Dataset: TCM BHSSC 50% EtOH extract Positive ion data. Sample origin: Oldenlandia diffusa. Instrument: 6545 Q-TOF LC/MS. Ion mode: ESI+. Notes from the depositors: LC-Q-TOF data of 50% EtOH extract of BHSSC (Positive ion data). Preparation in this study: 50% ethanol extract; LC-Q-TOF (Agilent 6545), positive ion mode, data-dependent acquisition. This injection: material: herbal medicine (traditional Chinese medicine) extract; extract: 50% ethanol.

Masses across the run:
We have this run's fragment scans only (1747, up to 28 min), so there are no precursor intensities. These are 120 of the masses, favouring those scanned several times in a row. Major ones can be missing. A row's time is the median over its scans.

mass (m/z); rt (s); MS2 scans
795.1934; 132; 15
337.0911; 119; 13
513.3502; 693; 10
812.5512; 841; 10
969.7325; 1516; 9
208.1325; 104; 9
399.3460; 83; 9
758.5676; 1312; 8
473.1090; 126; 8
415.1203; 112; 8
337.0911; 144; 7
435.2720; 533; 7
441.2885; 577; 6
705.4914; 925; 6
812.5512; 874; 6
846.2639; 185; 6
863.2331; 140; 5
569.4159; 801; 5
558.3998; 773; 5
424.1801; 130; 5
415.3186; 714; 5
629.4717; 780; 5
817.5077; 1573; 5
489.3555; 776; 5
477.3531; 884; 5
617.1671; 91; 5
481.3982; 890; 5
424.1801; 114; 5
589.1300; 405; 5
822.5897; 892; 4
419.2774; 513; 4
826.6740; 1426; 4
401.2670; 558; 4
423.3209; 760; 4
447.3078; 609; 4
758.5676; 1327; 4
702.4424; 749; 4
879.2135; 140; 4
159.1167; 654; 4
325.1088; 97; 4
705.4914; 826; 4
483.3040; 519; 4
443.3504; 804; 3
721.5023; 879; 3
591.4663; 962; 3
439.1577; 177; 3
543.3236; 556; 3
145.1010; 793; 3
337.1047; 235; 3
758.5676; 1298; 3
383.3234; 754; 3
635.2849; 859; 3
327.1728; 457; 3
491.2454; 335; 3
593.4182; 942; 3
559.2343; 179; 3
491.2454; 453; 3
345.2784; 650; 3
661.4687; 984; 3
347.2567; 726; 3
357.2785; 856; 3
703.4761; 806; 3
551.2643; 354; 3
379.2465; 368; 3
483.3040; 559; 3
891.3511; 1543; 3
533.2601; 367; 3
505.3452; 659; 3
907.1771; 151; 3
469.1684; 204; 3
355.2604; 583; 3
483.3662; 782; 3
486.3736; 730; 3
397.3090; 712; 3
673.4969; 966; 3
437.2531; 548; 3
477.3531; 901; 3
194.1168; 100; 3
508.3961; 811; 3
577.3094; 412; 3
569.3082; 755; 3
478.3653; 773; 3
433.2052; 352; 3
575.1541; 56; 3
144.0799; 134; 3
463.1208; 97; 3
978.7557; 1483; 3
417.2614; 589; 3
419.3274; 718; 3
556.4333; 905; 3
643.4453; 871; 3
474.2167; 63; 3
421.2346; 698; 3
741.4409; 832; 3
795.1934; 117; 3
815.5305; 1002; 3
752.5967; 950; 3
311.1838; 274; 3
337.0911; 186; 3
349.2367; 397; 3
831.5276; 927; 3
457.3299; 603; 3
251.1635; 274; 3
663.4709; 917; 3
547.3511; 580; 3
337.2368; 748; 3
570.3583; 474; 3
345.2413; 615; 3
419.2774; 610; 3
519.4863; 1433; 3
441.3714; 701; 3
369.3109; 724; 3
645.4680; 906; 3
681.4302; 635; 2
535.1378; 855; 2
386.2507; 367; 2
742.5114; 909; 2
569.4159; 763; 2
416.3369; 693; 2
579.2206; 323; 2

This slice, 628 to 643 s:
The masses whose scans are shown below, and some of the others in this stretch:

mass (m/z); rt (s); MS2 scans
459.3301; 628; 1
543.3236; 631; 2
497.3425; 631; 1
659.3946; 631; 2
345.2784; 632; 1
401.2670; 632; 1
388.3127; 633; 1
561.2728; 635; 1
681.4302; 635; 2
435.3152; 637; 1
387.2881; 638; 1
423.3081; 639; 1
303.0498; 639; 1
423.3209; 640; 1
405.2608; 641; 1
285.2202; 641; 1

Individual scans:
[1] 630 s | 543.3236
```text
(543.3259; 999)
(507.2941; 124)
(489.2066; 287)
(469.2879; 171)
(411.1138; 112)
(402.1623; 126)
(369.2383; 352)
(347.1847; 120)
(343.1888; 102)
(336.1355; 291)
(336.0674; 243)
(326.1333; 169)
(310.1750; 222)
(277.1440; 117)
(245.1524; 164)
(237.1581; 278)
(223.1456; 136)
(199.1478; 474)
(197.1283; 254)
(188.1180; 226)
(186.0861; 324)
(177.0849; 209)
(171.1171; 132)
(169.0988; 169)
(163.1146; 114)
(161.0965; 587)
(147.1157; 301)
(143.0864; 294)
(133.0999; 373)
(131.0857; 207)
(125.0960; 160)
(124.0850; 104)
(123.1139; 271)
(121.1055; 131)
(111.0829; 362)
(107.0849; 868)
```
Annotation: Small ions: 171.1171 C13H15+, 131.0857 C10H11+.

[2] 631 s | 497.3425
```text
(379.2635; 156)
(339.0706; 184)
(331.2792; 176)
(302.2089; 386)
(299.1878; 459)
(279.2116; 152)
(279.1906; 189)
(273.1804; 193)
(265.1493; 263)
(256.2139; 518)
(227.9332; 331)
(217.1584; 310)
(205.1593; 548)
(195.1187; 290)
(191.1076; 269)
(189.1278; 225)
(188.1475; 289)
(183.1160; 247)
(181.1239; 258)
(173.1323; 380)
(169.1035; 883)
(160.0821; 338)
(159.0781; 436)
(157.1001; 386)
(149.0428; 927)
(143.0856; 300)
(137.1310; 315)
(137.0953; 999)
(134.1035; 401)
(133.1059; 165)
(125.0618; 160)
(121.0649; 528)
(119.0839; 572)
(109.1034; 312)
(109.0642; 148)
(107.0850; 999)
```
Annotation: Small ions: 173.1323 C13H17+, 143.0856 C11H11+, 107.0850 C8H11+.

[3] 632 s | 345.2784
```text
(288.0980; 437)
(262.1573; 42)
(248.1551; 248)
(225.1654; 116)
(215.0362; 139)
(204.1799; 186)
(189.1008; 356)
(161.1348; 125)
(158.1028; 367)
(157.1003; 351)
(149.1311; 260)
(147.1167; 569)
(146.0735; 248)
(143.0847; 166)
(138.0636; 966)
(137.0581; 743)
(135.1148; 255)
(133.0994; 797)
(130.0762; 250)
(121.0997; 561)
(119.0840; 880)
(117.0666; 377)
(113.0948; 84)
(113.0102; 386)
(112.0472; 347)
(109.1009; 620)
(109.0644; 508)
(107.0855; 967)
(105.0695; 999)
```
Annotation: Ion formula probably C23H37O2+. (p = 0.78).
Fragment ions:
  m/z 105.0695 C8H9+
  m/z 107.0855 C8H11+
  m/z 109.0644 C7H9O+
  m/z 109.1009 C8H13+
  m/z 113.0948 C7H13O+
  m/z 119.0840 C9H11+
  m/z 137.0581 C8H9O2+
  m/z 143.0847 C11H11+
  m/z 147.1167 C11H15+ (loss of C12H22O2)
  m/z 149.1311 C11H17+ (loss of C12H20O2)
  m/z 157.1003 C12H13+ (loss of C11H24O2)

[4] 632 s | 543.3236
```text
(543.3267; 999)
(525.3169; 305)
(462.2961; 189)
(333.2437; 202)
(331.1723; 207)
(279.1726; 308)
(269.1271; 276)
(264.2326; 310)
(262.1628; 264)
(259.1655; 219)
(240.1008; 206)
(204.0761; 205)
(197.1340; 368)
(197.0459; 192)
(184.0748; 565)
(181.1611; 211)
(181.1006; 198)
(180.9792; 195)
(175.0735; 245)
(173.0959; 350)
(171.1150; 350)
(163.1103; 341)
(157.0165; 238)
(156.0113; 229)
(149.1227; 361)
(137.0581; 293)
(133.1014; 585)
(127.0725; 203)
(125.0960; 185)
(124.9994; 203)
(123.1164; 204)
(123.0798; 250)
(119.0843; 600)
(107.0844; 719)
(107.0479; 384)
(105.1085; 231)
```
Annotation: Ranked ion formulas (unconfirmed): C27H47N2O9+ 0.13. Small ions: 123.1164 C9H15+.

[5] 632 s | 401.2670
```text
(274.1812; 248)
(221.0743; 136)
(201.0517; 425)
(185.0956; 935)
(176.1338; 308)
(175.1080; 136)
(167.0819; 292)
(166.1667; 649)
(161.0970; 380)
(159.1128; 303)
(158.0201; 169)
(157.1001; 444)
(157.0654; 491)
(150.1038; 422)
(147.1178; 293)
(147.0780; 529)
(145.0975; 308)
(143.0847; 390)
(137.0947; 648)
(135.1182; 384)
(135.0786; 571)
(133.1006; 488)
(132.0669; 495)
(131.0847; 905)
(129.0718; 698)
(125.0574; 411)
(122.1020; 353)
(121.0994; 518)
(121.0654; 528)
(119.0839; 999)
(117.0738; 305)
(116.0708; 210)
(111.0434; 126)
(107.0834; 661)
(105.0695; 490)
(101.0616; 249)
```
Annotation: Ion formula probably C25H37O4+.

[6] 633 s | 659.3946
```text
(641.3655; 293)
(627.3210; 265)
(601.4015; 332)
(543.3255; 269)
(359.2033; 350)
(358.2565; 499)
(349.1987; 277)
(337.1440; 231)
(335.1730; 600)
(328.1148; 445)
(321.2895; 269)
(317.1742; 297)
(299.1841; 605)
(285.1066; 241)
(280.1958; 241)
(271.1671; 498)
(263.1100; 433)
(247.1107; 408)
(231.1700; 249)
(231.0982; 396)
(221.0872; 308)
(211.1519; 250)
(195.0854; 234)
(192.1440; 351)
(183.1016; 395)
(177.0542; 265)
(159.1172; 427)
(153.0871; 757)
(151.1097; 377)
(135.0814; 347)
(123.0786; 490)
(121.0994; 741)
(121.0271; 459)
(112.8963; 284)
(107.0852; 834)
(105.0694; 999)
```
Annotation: Small ions: 159.1172 C12H15+, 107.0852 C8H11+, 105.0694 C8H9+.

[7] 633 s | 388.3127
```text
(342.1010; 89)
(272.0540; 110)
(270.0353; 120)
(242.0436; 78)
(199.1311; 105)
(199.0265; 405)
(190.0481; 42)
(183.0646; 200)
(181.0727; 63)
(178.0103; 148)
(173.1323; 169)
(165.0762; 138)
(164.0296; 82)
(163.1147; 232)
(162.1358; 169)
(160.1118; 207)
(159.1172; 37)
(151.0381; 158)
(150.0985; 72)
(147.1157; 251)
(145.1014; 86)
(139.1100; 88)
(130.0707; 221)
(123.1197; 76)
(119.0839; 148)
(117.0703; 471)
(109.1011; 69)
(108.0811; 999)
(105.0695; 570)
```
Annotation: Small ions: 173.1323 C13H17+, 160.1118 C11H14N+, 145.1014 C11H13+, 117.0703 C9H9+, 109.1011 C8H13+, 108.0811 C7H10N+, 105.0695 C8H9+.

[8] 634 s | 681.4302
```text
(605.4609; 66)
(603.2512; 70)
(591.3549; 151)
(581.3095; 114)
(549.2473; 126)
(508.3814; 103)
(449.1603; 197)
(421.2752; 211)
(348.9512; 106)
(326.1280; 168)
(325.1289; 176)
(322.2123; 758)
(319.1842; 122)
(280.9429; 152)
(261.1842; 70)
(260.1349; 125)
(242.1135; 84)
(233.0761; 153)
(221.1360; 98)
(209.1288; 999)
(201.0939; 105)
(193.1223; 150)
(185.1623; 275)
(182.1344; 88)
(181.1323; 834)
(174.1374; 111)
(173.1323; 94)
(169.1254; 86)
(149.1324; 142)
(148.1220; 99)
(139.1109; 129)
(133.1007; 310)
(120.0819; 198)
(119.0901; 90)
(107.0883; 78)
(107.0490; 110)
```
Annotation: Small ions: 173.1323 C13H17+, 149.1324 C11H17+.

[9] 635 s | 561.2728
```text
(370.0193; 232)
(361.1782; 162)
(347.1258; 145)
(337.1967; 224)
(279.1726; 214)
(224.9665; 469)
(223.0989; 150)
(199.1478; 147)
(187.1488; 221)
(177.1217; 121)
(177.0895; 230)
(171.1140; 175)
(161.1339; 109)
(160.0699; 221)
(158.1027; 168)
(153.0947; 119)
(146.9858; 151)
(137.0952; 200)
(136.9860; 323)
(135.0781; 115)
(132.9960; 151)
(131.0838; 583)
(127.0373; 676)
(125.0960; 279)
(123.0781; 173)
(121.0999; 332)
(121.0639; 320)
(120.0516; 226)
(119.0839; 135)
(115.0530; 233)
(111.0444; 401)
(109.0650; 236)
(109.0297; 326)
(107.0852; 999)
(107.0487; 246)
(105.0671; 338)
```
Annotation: Small ions: 107.0852 C8H11+.

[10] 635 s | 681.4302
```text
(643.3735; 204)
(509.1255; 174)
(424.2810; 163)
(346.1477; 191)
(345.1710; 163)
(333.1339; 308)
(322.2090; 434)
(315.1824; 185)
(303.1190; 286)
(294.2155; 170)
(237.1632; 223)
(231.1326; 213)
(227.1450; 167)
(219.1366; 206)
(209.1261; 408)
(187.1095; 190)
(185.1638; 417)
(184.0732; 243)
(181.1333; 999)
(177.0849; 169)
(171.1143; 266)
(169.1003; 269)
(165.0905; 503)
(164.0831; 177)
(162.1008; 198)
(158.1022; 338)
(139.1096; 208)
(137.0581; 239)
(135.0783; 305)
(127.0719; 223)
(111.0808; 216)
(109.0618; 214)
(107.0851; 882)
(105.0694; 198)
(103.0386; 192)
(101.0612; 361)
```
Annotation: Small ions: 107.0851 C8H11+, 105.0694 C8H9+, 103.0386 C4H7O3+.

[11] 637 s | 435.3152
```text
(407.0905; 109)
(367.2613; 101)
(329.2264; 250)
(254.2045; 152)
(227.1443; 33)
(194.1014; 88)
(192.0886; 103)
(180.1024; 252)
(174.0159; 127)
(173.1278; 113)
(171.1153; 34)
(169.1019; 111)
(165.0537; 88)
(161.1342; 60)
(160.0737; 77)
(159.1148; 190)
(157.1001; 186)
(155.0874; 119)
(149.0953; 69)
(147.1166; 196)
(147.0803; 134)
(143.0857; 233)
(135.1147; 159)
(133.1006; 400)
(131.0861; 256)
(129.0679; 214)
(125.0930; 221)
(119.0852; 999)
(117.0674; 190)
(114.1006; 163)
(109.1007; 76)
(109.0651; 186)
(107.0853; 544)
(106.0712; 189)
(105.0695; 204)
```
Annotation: Small ions: 147.1166 C11H15+, 143.0857 C11H11+, 131.0861 C10H11+, 119.0852 C9H11+, 109.1007 C8H13+, 107.0853 C8H11+, 105.0695 C8H9+.

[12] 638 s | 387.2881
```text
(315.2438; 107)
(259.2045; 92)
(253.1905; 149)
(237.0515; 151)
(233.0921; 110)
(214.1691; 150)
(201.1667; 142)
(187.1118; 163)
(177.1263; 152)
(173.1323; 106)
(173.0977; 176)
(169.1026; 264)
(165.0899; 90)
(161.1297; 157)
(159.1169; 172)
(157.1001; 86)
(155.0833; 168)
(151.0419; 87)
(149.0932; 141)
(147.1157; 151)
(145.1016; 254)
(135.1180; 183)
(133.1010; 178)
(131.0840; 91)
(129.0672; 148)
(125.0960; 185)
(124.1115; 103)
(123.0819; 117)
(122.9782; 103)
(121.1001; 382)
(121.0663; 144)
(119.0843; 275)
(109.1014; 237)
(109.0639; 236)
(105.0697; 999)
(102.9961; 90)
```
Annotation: Ion formula probably C25H39O3+. (p = 0.78).
Fragment ions:
  m/z 105.0697 C8H9+
  m/z 109.0639 C7H9O+
  m/z 109.1014 C8H13+
  m/z 119.0843 C9H11+
  m/z 125.0960 C8H13O+
  m/z 131.0840 C10H11+
  m/z 145.1016 C11H13+
  m/z 147.1157 C11H15+
  m/z 157.1001 C12H13+
  m/z 159.1169 C12H15+
  m/z 165.0899 C10H13O2+
  m/z 173.1323 C13H17+
  m/z 177.1263 C12H17O+
  m/z 187.1118 C13H15O+
  m/z 259.2045 C18H27O+ (loss of C7H12O2)

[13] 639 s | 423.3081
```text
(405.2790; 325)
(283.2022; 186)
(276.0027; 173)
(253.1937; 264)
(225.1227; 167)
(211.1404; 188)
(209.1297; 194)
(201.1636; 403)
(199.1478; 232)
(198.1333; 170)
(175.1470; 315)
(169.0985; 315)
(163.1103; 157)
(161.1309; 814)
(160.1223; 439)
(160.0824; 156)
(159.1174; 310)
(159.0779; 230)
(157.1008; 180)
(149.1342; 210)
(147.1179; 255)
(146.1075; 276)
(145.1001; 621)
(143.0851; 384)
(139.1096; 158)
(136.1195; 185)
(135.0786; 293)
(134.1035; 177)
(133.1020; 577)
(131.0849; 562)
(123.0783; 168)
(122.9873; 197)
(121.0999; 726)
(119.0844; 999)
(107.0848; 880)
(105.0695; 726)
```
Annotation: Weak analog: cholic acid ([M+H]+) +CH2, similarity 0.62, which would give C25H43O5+. Ranked ion formulas (unconfirmed): C23H44NaO5+ 0.13. Small ions: 159.1174 C12H15+, 157.1008 C12H13+, 143.0851 C11H11+, 131.0849 C10H11+, 105.0695 C8H9+.

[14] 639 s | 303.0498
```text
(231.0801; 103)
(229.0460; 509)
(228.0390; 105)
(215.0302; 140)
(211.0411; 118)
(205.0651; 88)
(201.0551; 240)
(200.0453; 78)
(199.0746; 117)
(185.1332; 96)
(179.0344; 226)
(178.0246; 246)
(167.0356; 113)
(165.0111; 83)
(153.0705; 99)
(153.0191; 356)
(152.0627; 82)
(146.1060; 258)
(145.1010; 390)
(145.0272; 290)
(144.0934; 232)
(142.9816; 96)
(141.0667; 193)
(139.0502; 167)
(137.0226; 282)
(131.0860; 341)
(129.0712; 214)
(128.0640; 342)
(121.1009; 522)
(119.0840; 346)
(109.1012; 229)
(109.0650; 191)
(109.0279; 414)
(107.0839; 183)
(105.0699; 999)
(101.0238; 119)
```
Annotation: Small ions: 105.0699 C8H9+.

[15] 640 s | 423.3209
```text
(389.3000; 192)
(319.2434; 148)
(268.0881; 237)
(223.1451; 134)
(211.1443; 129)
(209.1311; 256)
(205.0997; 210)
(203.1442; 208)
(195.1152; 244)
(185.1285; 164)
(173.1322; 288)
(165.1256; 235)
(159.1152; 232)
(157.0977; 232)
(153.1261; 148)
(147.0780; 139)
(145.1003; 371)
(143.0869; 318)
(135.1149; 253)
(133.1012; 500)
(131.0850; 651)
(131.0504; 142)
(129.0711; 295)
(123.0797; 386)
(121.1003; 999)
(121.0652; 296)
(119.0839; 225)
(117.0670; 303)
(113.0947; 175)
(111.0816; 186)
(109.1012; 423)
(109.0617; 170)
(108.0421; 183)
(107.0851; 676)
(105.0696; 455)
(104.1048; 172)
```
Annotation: Ranked ion formulas (unconfirmed): C24H43N2O4+ 0.56. Top candidate: [M+H]+ of C24H42N2O4. Assuming C24H43N2O4+: assigned product ions: 223.1451 C12H19N2O2+, 211.1443 C11H19N2O2+, 209.1311 C16H17+, 205.0997 C16H13+, 195.1152 C15H15+, 185.1285 C9H17N2O2+, 173.1322 C13H17+, 165.1256 C11H17O+, 159.1152 C12H15+, 157.0977 C7H13N2O2+, 153.1261 C10H17O+, 145.1003 C11H13+, 135.1149 C10H15+, 131.0850 C10H11+, 123.0797 C8H11O+, 121.0652 C8H9O+, 119.0839 C9H11+, 113.0947 C7H13O+, 109.1012 C8H13+, 109.0617 C2H9N2O3+, 107.0851 C8H11+, 105.0696 C8H9+.

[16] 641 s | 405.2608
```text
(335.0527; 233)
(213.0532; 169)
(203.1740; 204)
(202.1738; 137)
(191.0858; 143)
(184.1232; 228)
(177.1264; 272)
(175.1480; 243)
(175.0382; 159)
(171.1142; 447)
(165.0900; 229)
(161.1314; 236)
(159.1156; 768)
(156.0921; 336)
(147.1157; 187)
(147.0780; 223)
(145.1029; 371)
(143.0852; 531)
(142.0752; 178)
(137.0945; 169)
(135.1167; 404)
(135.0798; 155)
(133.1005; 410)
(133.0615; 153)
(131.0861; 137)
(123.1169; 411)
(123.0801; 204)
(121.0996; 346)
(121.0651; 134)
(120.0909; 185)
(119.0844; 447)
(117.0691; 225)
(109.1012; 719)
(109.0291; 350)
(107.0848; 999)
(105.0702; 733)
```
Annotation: Ranked ion formulas (unconfirmed): C24H37O5+ 0.18; C22H38NaO5+ 0.16. Small ions: 143.0852 C11H11+, 135.1167 C10H15+, 131.0861 C10H11+, 123.1169 C9H15+, 109.1012 C8H13+, 109.0291 C6H5O2+, 105.0702 C8H9+.

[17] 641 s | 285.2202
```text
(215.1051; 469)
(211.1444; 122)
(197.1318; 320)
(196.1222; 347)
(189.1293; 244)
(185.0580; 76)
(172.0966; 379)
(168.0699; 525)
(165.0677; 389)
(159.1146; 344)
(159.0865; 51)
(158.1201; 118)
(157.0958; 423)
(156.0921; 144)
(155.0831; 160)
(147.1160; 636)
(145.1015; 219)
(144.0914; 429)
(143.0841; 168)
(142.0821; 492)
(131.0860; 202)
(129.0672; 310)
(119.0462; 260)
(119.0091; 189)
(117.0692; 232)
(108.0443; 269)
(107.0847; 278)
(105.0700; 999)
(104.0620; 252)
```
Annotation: Ion formula C20H29O+; adduct and structure open. Some main peaks are unassigned, so the spectrum may be mixed.

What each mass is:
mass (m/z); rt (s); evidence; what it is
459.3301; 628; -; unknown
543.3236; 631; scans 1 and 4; unknown
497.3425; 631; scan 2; unknown
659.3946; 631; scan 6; unknown
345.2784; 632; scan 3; tentatively C23H37O2+
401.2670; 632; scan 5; tentatively C25H37O4+
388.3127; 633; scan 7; unknown
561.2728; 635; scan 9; unknown
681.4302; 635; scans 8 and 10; unknown
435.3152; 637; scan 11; unknown
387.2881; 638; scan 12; tentatively C25H39O3+
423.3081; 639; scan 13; unknown
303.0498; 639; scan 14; unknown
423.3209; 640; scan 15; unknown
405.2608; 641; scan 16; unknown
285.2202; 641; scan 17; probably C20H29O+ (the spectrum may be mixed)